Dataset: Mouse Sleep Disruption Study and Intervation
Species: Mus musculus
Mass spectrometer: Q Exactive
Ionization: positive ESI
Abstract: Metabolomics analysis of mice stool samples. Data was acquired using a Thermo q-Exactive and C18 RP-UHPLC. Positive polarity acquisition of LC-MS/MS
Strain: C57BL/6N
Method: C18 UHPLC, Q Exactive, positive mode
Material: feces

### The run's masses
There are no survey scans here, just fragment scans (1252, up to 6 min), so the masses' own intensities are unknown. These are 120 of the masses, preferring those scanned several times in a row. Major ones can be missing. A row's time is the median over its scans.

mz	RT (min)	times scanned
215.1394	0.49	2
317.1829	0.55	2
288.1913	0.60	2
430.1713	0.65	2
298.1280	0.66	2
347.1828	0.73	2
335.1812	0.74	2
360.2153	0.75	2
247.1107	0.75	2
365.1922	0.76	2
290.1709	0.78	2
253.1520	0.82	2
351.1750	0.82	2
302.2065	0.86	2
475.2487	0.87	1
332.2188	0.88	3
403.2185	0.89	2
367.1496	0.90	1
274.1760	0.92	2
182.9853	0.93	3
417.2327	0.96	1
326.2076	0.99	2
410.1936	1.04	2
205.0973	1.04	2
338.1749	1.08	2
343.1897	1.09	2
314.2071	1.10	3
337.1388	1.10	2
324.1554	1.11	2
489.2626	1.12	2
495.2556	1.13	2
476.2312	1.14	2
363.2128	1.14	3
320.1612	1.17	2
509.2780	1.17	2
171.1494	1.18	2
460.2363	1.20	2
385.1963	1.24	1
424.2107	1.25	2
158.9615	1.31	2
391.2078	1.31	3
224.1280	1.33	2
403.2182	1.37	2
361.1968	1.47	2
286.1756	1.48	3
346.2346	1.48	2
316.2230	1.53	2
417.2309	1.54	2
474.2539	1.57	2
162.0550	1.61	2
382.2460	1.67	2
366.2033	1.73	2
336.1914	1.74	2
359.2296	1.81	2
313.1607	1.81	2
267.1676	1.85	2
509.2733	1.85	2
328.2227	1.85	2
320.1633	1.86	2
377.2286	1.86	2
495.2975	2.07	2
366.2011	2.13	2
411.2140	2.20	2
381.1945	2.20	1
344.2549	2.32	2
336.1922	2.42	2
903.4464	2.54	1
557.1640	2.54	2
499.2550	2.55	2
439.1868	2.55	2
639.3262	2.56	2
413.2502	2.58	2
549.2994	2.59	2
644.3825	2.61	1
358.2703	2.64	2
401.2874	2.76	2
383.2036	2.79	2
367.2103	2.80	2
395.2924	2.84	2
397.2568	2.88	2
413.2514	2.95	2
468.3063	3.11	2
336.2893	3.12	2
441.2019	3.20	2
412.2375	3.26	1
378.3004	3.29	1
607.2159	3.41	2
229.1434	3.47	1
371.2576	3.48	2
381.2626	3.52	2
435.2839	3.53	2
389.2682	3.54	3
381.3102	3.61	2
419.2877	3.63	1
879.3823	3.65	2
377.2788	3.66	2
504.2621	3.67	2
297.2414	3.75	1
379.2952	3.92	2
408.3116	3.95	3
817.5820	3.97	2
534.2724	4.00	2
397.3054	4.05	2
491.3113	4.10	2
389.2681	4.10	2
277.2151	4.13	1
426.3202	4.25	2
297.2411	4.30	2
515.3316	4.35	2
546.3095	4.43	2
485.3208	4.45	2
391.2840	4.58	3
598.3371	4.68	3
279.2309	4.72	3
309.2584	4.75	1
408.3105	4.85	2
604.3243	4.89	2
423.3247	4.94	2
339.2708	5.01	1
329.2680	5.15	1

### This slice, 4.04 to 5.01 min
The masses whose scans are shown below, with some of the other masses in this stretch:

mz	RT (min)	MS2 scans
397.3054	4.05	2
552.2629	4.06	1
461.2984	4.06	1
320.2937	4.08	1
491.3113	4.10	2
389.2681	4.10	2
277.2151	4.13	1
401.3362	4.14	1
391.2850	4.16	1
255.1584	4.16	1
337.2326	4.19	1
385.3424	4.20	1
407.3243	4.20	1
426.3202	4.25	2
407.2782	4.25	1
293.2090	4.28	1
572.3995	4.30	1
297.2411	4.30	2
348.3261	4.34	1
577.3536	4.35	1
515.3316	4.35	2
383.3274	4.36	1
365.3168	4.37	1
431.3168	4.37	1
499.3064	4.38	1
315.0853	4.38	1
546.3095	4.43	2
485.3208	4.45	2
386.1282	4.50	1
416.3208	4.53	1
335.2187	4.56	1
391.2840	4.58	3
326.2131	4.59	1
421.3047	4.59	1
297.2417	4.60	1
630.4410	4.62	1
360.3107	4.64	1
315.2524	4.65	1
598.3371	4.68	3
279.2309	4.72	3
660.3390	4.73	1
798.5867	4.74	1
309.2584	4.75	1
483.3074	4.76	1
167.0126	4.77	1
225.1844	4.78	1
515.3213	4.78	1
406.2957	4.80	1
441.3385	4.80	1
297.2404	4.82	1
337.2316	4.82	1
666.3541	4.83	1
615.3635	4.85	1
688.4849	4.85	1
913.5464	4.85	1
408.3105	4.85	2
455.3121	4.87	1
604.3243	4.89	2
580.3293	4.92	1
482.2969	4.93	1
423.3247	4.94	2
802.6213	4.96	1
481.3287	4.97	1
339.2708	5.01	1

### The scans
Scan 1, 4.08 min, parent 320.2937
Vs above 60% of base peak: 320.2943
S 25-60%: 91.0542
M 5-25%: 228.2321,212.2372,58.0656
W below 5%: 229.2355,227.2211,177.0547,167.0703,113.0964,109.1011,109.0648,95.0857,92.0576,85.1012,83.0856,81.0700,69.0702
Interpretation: C21H38NO+; most likely C21H38NO as [M]+. No structure assigned.
Peaks:
  320.2943 = C21H38NO+ precursor
  228.2321 = C14H30NO+
  212.2372 = C14H30N+
  109.1011 = C8H13+
  95.0857 = C7H11+
  91.0542 = C7H7+
  58.0656 = C3H8N+
Chance of each structure for C21H38NO [M]+:
  48% benzyl-(12-hydroxydodecyl)-dimethylazanium, C[N+](C)(CCCCCCCCCCCCO)Cc1ccccc1
  12% benzyl-(2-hydroxydodecyl)-dimethylazanium, CCCCCCCCCCC(O)C[N+](C)(C)Cc1ccccc1
  10% benzyl-(11-hydroxydodecyl)-dimethylazanium, CC(O)CCCCCCCCCC[N+](C)(C)Cc1ccccc1
  30% none of these

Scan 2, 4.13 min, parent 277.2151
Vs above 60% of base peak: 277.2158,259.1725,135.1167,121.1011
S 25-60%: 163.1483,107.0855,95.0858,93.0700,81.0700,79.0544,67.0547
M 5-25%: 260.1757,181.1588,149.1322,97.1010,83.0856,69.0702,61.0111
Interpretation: Ion formula C18H29O2+; adduct and structure open.
Peaks:
  277.2158 = C18H29O2+ precursor
  181.1588 = C12H21O+
  163.1483 = C12H19+
  149.1322 = C11H17+
  135.1167 = C10H15+
  121.1011 = C9H13+
  107.0855 = C8H11+
  97.1010 = C7H13+
  95.0858 = C7H11+
  93.0700 = C7H9+
  83.0856 = C6H11+
  81.0700 = C6H9+
  79.0544 = C6H7+
  69.0702 = C5H9+
  67.0547 = C5H7+

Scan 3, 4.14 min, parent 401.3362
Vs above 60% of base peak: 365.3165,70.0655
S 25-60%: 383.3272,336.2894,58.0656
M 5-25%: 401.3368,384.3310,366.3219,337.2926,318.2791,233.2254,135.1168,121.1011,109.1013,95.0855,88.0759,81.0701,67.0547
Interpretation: C22H45N2O4+; most likely C22H44N2O4 as [M+H]+. No structure assigned.
Peaks:
  401.3368 = C22H45N2O4+ precursor
  383.3272 = C22H43N2O3+
  365.3165 = C22H41N2O2+
  336.2894 = C21H38NO2+
  318.2791 = C21H36NO+
  135.1168 = C10H15+
  121.1011 = C9H13+
  109.1013 = C8H13+
  95.0855 = C7H11+
  88.0759 = C4H10NO+
  81.0701 = C6H9+
  70.0655 = C4H8N+
  67.0547 = C5H7+
  58.0656 = C3H8N+

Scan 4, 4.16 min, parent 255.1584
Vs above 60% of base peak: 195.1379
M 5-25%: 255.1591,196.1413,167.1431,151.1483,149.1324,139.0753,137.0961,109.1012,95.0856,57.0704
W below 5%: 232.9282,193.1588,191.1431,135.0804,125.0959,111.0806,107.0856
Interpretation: Ion formula C14H23O4+; adduct and structure open.
Peaks:
  255.1591 = C14H23O4+ precursor
  195.1379 = C12H19O2+
  167.1431 = C11H19O+
  151.1483 = C11H19+
  149.1324 = C11H17+
  139.0753 = C8H11O2+
  137.0961 = C9H13O+
  109.1012 = C8H13+
  95.0856 = C7H11+
  57.0704 = C4H9+

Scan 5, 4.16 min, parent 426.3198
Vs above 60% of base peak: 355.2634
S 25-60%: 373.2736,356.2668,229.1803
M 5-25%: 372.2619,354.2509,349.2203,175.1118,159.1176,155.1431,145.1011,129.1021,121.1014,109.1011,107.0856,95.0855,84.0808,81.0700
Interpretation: Ion formula C24H44NO5+; adduct and structure open.
Peaks:
  373.2736 = C24H37O3+
  355.2634 = C24H35O2+
  229.1803 = C13H25O3+
  175.1118 = C12H15O+
  159.1176 = C12H15+
  155.1431 = C10H19O+
  145.1011 = C11H13+
  121.1014 = C9H13+
  109.1011 = C8H13+
  107.0856 = C8H11+
  95.0855 = C7H11+
  81.0700 = C6H9+

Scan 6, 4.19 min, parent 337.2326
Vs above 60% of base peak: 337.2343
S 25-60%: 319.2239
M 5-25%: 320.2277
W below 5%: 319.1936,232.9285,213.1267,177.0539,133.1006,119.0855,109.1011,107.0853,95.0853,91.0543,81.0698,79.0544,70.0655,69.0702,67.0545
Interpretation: C18H34NaO4+; most likely C18H34O4 as [M+Na]+. No structure assigned.
Peaks:
  337.2343 = C18H34NaO4+ precursor
  319.2239 = C18H32NaO3+
  107.0853 = C8H11+
  95.0853 = C7H11+
  91.0543 = C7H7+
  81.0698 = C6H9+

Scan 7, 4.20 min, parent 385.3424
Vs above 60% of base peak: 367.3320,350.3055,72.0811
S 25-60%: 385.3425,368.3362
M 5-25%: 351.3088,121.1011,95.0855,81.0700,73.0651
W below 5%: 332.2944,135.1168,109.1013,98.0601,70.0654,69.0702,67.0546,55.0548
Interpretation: C22H45N2O3+; most likely C22H44N2O3 as [M+H]+. No structure assigned.
Peaks:
  385.3425 = C22H45N2O3+ precursor
  367.3320 = C22H43N2O2+
  350.3055 = C22H40NO2+
  332.2944 = C22H38NO+
  135.1168 = C10H15+
  121.1011 = C9H13+
  98.0601 = C5H8NO+
  95.0855 = C7H11+
  81.0700 = C6H9+
  73.0651 = C4H9O+
  72.0811 = C4H10N+
  70.0654 = C4H8N+
  67.0546 = C5H7+

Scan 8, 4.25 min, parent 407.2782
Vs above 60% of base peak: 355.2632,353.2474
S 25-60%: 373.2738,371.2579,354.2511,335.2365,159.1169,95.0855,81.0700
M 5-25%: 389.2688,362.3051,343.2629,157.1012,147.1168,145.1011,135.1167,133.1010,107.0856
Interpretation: [M+H]+ of C24H38O5; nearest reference CC(CCC(=O)O)C1CCC2C3C(=O)C(O)C4CC(O)CCC4(C)C3CCC12C, or a close isomer.
Peaks:
  389.2688 = C24H37O4+
  371.2579 = C24H35O3+
  353.2474 = C24H33O2+
  343.2629 = C23H35O2+
  335.2365 = C24H31O+
  159.1169 = C12H15+
  157.1012 = C12H13+
  147.1168 = C11H15+
  145.1011 = C11H13+
  135.1167 = C10H15+
  133.1010 = C10H13+
  107.0856 = C8H11+
  95.0855 = C7H11+
  81.0700 = C6H9+

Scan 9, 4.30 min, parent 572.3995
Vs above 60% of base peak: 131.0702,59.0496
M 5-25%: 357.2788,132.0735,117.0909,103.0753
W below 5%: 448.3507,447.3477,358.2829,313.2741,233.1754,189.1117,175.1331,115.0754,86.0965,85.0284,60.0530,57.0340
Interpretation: C27H58NO11+; most likely C27H54O11 as [M+NH4]+. No structure assigned.
Peaks:
  189.1117 = C9H17O4+
  175.1331 = C9H19O3+
  131.0702 = C6H11O3+
  117.0909 = C6H13O2+
  103.0753 = C5H11O2+
  59.0496 = C3H7O+
Chance of each structure for C27H54O11 [M+NH4]+:
  10% CC(O)COC(C)COC(C)COC(C)COC(C)COC(C)COC(C)COC(C)COC(C)C(=O)O (in silico)
  8% CC(O)COC(C)COC(C)COC(C)C(=O)OC(C)COC(C)COC(C)COC(C)COC(C)CO
  7% CC(O)COC(C)COC(C)COC(C)COC(C)COC(C)COC(C)COC(C)COCCC(=O)O
  75% none of these

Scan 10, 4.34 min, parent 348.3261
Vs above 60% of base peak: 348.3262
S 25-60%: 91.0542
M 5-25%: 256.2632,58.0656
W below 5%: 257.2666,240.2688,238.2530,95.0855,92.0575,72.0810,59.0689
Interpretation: C23H42NO+; most likely C23H42NO as [M]+. No structure assigned.
Peaks:
  348.3262 = C23H42NO+ precursor
  256.2632 = C16H34NO+
  91.0542 = C7H7+
  58.0656 = C3H8N+
Chance of each structure for C23H42NO [M]+:
  18% C[N+](C)(CCCCCCCCCCCCCCO)Cc1ccccc1 (in silico)
  82% none of these

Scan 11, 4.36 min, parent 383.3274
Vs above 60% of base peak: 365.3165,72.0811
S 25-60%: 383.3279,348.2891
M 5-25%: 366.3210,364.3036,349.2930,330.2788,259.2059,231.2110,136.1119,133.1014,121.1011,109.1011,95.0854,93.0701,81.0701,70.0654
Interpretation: C22H43N2O3+; most likely C22H42N2O3 as [M+H]+. No structure assigned.
Peaks:
  383.3279 = C22H43N2O3+ precursor
  365.3165 = C22H41N2O2+
  348.2891 = C22H38NO2+
  330.2788 = C22H36NO+
  136.1119 = C9H14N+
  133.1014 = C10H13+
  121.1011 = C9H13+
  109.1011 = C8H13+
  95.0854 = C7H11+
  93.0701 = C7H9+
  81.0701 = C6H9+
  72.0811 = C4H10N+
  70.0654 = C4H8N+

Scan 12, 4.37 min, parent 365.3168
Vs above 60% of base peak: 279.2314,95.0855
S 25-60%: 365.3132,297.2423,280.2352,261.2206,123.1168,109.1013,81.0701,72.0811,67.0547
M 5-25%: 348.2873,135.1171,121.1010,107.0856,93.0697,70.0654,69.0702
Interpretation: Elutes with scan 11, and together they fit one molecule, C22H42N2O3, as [M+H]+ there and [M+H-H2O]+ here. So this ion is probably C22H41N2O2+.
Peaks:
  365.3132 = C22H41N2O2+ precursor
  348.2873 = C22H38NO2+
  279.2314 = C18H31O2+
  261.2206 = C18H29O+
  135.1171 = C10H15+
  123.1168 = C9H15+
  121.1010 = C9H13+
  109.1013 = C8H13+
  107.0856 = C8H11+
  95.0855 = C7H11+
  93.0697 = C7H9+
  81.0701 = C6H9+
  72.0811 = C4H10N+
  70.0654 = C4H8N+
  69.0702 = C5H9+
  67.0547 = C5H7+

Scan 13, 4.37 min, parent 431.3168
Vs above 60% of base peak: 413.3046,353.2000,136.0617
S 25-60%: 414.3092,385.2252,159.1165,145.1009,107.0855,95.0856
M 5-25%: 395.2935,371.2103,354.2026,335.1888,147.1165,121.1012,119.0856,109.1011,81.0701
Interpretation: Ion formula C27H43O4+; adduct and structure open.
Peaks:
  413.3046 = C27H41O3+
  395.2935 = C27H39O2+
  159.1165 = C12H15+
  147.1165 = C11H15+
  145.1009 = C11H13+
  121.1012 = C9H13+
  119.0856 = C9H11+
  109.1011 = C8H13+
  107.0855 = C8H11+
  95.0856 = C7H11+
  81.0701 = C6H9+

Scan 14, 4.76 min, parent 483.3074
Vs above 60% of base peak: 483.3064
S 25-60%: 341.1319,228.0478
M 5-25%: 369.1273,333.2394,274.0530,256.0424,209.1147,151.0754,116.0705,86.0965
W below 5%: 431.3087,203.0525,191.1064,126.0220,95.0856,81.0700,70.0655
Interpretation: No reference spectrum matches. No confident formula. Low-mass fragments fit 116.0705 C5H10NO2+, 95.0856 C7H11+, 86.0965 C5H12N+, 81.0700 C6H9+.

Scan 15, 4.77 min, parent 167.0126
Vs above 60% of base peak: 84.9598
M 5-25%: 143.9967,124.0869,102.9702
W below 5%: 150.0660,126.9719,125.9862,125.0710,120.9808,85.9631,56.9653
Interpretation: Likely inorganic or metal-containing ion.

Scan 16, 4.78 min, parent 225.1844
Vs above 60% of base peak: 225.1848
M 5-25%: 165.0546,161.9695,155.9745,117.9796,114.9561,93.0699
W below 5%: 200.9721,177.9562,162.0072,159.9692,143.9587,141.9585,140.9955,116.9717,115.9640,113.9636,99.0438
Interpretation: Best ion formula, uncertain: C14H25O2+. A better scan would help confirm this.

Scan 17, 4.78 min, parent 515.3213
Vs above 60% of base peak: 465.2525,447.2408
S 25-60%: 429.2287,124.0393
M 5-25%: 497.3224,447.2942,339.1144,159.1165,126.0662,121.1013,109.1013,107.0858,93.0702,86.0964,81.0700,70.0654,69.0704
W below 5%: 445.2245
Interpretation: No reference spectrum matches. No confident formula. Low-mass fragments fit 159.1165 C12H15+, 121.1013 C9H13+, 109.1013 C8H13+, 107.0858 C8H11+, 93.0702 C7H9+, 86.0964 C5H12N+, 81.0700 C6H9+, 70.0654 C4H8N+, 69.0704 C5H9+.

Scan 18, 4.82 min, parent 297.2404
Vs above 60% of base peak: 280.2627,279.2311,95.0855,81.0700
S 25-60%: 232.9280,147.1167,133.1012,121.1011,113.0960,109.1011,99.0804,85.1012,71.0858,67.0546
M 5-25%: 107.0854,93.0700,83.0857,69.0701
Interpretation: Ion formula C18H33O3+; adduct and structure open.
Peaks:
  279.2311 = C18H31O2+
  147.1167 = C11H15+
  133.1012 = C10H13+
  121.1011 = C9H13+
  113.0960 = C7H13O+
  109.1011 = C8H13+
  107.0854 = C8H11+
  99.0804 = C6H11O+
  95.0855 = C7H11+
  93.0700 = C7H9+
  85.1012 = C6H13+
  83.0857 = C6H11+
  81.0700 = C6H9+
  71.0858 = C5H11+
  69.0701 = C5H9+
  67.0546 = C5H7+

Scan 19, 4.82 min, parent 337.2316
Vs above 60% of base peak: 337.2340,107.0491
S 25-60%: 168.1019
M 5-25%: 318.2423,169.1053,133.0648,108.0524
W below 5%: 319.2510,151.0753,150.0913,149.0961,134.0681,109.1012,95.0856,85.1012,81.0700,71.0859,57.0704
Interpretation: Best ion formula, uncertain: C18H34NaO4+. Another ion of the same compound would help confirm this.
Peaks:
  337.2340 = C18H34NaO4+ precursor
  151.0753 = C9H11O2+
  133.0648 = C9H9O+
  107.0491 = C7H7O+
  95.0856 = C7H11+

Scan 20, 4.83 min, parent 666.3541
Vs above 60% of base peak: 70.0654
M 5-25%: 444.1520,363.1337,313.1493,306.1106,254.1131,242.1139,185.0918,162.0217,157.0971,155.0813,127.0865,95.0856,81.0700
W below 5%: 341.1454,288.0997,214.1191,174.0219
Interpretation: Best ion formula, uncertain: C32H52N5O8S+.
Peaks:
  444.1520 = C17H26N5O7S+
  254.1131 = C11H16N3O4+
  242.1139 = C10H16N3O4+
  214.1191 = C9H16N3O3+
  185.0918 = C8H13N2O3+
  162.0217 = C5H8NO3S+
  157.0971 = C7H13N2O2+
  155.0813 = C7H11N2O2+
  127.0865 = C6H11N2O+
  95.0856 = C7H11+
  81.0700 = C6H9+
  70.0654 = C4H8N+

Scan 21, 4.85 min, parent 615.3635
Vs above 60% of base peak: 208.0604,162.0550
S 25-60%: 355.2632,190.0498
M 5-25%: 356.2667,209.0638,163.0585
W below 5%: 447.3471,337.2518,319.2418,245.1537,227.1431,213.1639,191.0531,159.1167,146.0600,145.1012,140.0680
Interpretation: Best ion formula, uncertain: C34H51N2O8+.
Peaks:
  355.2632 = C24H35O2+
  208.0604 = C10H10NO4+
  190.0498 = C10H8NO3+
  162.0550 = C9H8NO2+
  146.0600 = C9H8NO+

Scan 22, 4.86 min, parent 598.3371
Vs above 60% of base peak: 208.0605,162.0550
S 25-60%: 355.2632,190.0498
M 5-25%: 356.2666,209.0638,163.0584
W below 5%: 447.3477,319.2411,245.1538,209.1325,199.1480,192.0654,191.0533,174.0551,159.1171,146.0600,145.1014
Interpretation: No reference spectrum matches. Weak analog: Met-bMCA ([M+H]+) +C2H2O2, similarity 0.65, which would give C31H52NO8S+. No confident formula.

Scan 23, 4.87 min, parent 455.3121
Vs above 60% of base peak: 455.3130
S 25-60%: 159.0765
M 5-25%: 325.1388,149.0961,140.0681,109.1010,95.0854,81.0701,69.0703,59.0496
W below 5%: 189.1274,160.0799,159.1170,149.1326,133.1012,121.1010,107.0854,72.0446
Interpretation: Best ion formula, uncertain: C29H43O4+. A better scan would help confirm this.
Peaks:
  455.3130 = C29H43O4+ precursor
  189.1274 = C13H17O+
  159.1170 = C12H15+
  149.1326 = C11H17+
  149.0961 = C10H13O+
  133.1012 = C10H13+
  121.1010 = C9H13+
  109.1010 = C8H13+
  107.0854 = C8H11+
  95.0854 = C7H11+
  81.0701 = C6H9+
  69.0703 = C5H9+
  59.0496 = C3H7O+

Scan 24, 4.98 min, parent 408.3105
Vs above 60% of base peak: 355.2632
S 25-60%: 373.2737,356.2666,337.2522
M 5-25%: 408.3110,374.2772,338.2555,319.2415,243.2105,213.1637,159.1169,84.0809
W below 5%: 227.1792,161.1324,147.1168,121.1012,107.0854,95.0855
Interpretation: Ion formula C24H42NO4+; adduct and structure open.
Peaks:
  408.3110 = C24H42NO4+ precursor
  373.2737 = C24H37O3+
  355.2632 = C24H35O2+
  337.2522 = C24H33O+
  319.2415 = C24H31+
  243.2105 = C18H27+
  213.1637 = C16H21+
  161.1324 = C12H17+
  159.1169 = C12H15+
  147.1168 = C11H15+
  121.1012 = C9H13+
  107.0854 = C8H11+
  95.0855 = C7H11+

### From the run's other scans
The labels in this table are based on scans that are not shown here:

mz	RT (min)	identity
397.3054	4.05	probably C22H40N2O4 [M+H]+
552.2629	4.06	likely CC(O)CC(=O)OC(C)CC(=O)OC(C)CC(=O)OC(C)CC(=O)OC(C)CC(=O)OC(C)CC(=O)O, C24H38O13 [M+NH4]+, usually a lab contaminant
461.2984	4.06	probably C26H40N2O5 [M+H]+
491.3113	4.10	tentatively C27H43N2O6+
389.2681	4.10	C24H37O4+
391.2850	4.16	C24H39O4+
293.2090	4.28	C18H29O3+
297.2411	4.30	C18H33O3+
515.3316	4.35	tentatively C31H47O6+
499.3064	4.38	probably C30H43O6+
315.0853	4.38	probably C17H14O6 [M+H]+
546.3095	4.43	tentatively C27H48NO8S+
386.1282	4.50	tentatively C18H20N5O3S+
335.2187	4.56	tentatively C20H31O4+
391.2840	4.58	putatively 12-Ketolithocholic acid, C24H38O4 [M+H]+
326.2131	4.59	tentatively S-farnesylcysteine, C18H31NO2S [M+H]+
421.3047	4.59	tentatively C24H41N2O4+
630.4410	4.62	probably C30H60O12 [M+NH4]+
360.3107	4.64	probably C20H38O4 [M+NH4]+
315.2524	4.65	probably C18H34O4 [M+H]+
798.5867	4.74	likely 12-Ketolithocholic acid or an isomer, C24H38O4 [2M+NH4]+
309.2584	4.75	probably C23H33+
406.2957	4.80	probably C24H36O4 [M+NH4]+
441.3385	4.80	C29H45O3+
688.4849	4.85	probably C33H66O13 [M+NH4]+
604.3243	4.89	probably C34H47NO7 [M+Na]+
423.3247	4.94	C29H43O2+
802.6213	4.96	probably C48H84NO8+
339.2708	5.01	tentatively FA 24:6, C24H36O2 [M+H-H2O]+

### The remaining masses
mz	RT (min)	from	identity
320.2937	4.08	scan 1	probably C21H38NO [M]+
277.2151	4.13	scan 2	C18H29O2+
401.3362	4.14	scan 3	probably C22H44N2O4 [M+H]+
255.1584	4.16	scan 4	C14H23O4+
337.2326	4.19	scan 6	probably C18H34O4 [M+Na]+
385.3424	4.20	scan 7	probably C22H44N2O3 [M+H]+
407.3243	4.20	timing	probably [M+Na]+ of the molecule that gives 385.3424 (C22H44N2O3)
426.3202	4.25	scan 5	C24H44NO5+
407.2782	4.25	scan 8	tentatively CC(CCC(=O)O)C1CCC2C3C(=O)C(O)C4CC(O)CCC4(C)C3CCC12C or an isomer, C24H38O5 [M+H]+
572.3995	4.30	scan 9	probably C27H54O11 [M+NH4]+
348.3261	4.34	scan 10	probably C23H42NO [M]+
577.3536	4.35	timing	probably [M+Na]+ of the molecule that gives 572.3995 (C27H54O11)
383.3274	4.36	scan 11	probably C22H42N2O3 [M+H]+
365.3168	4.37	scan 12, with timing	probably [M+H-H2O]+ of the molecule that gives 383.3274 (C22H42N2O3)
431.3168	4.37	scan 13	C27H43O4+
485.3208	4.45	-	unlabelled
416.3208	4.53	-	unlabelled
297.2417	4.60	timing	probably [M+H-H2O]+ of the molecule that gives 315.2524 (C18H34O4)
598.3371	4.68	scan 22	unlabelled
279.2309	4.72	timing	probably [M+H-2H2O]+ of the molecule that gives 315.2524 (C18H34O4)
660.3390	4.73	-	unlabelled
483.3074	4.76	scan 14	unlabelled
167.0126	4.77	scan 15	probably an inorganic or metal-containing ion
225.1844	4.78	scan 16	tentatively C14H25O2+
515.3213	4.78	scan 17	unlabelled
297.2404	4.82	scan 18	C18H33O3+
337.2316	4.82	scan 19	tentatively C18H34NaO4+
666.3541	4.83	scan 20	tentatively C32H52N5O8S+
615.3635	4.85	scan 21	tentatively C34H51N2O8+
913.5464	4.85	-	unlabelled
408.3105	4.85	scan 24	C24H42NO4+
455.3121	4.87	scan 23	tentatively C29H43O4+
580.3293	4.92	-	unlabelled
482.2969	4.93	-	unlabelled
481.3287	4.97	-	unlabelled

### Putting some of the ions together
- At 4.20 min, 2 masses probably come from one molecule, C22H44N2O3: 385.3424 [M+H]+ and 407.3243 [M+Na]+.
- At 4.30 min, 2 masses probably come from one molecule, C27H54O11: 572.3995 [M+NH4]+ and 577.3536 [M+Na]+.
- At 4.36 min, 2 masses probably come from one molecule, C22H42N2O3: 383.3274 [M+H]+ and 365.3168 [M+H-H2O]+.
- At 4.65 min, 3 masses probably come from one molecule, C18H34O4: 315.2524 [M+H]+, 297.2417 [M+H-H2O]+ and 279.2309 [M+H-2H2O]+.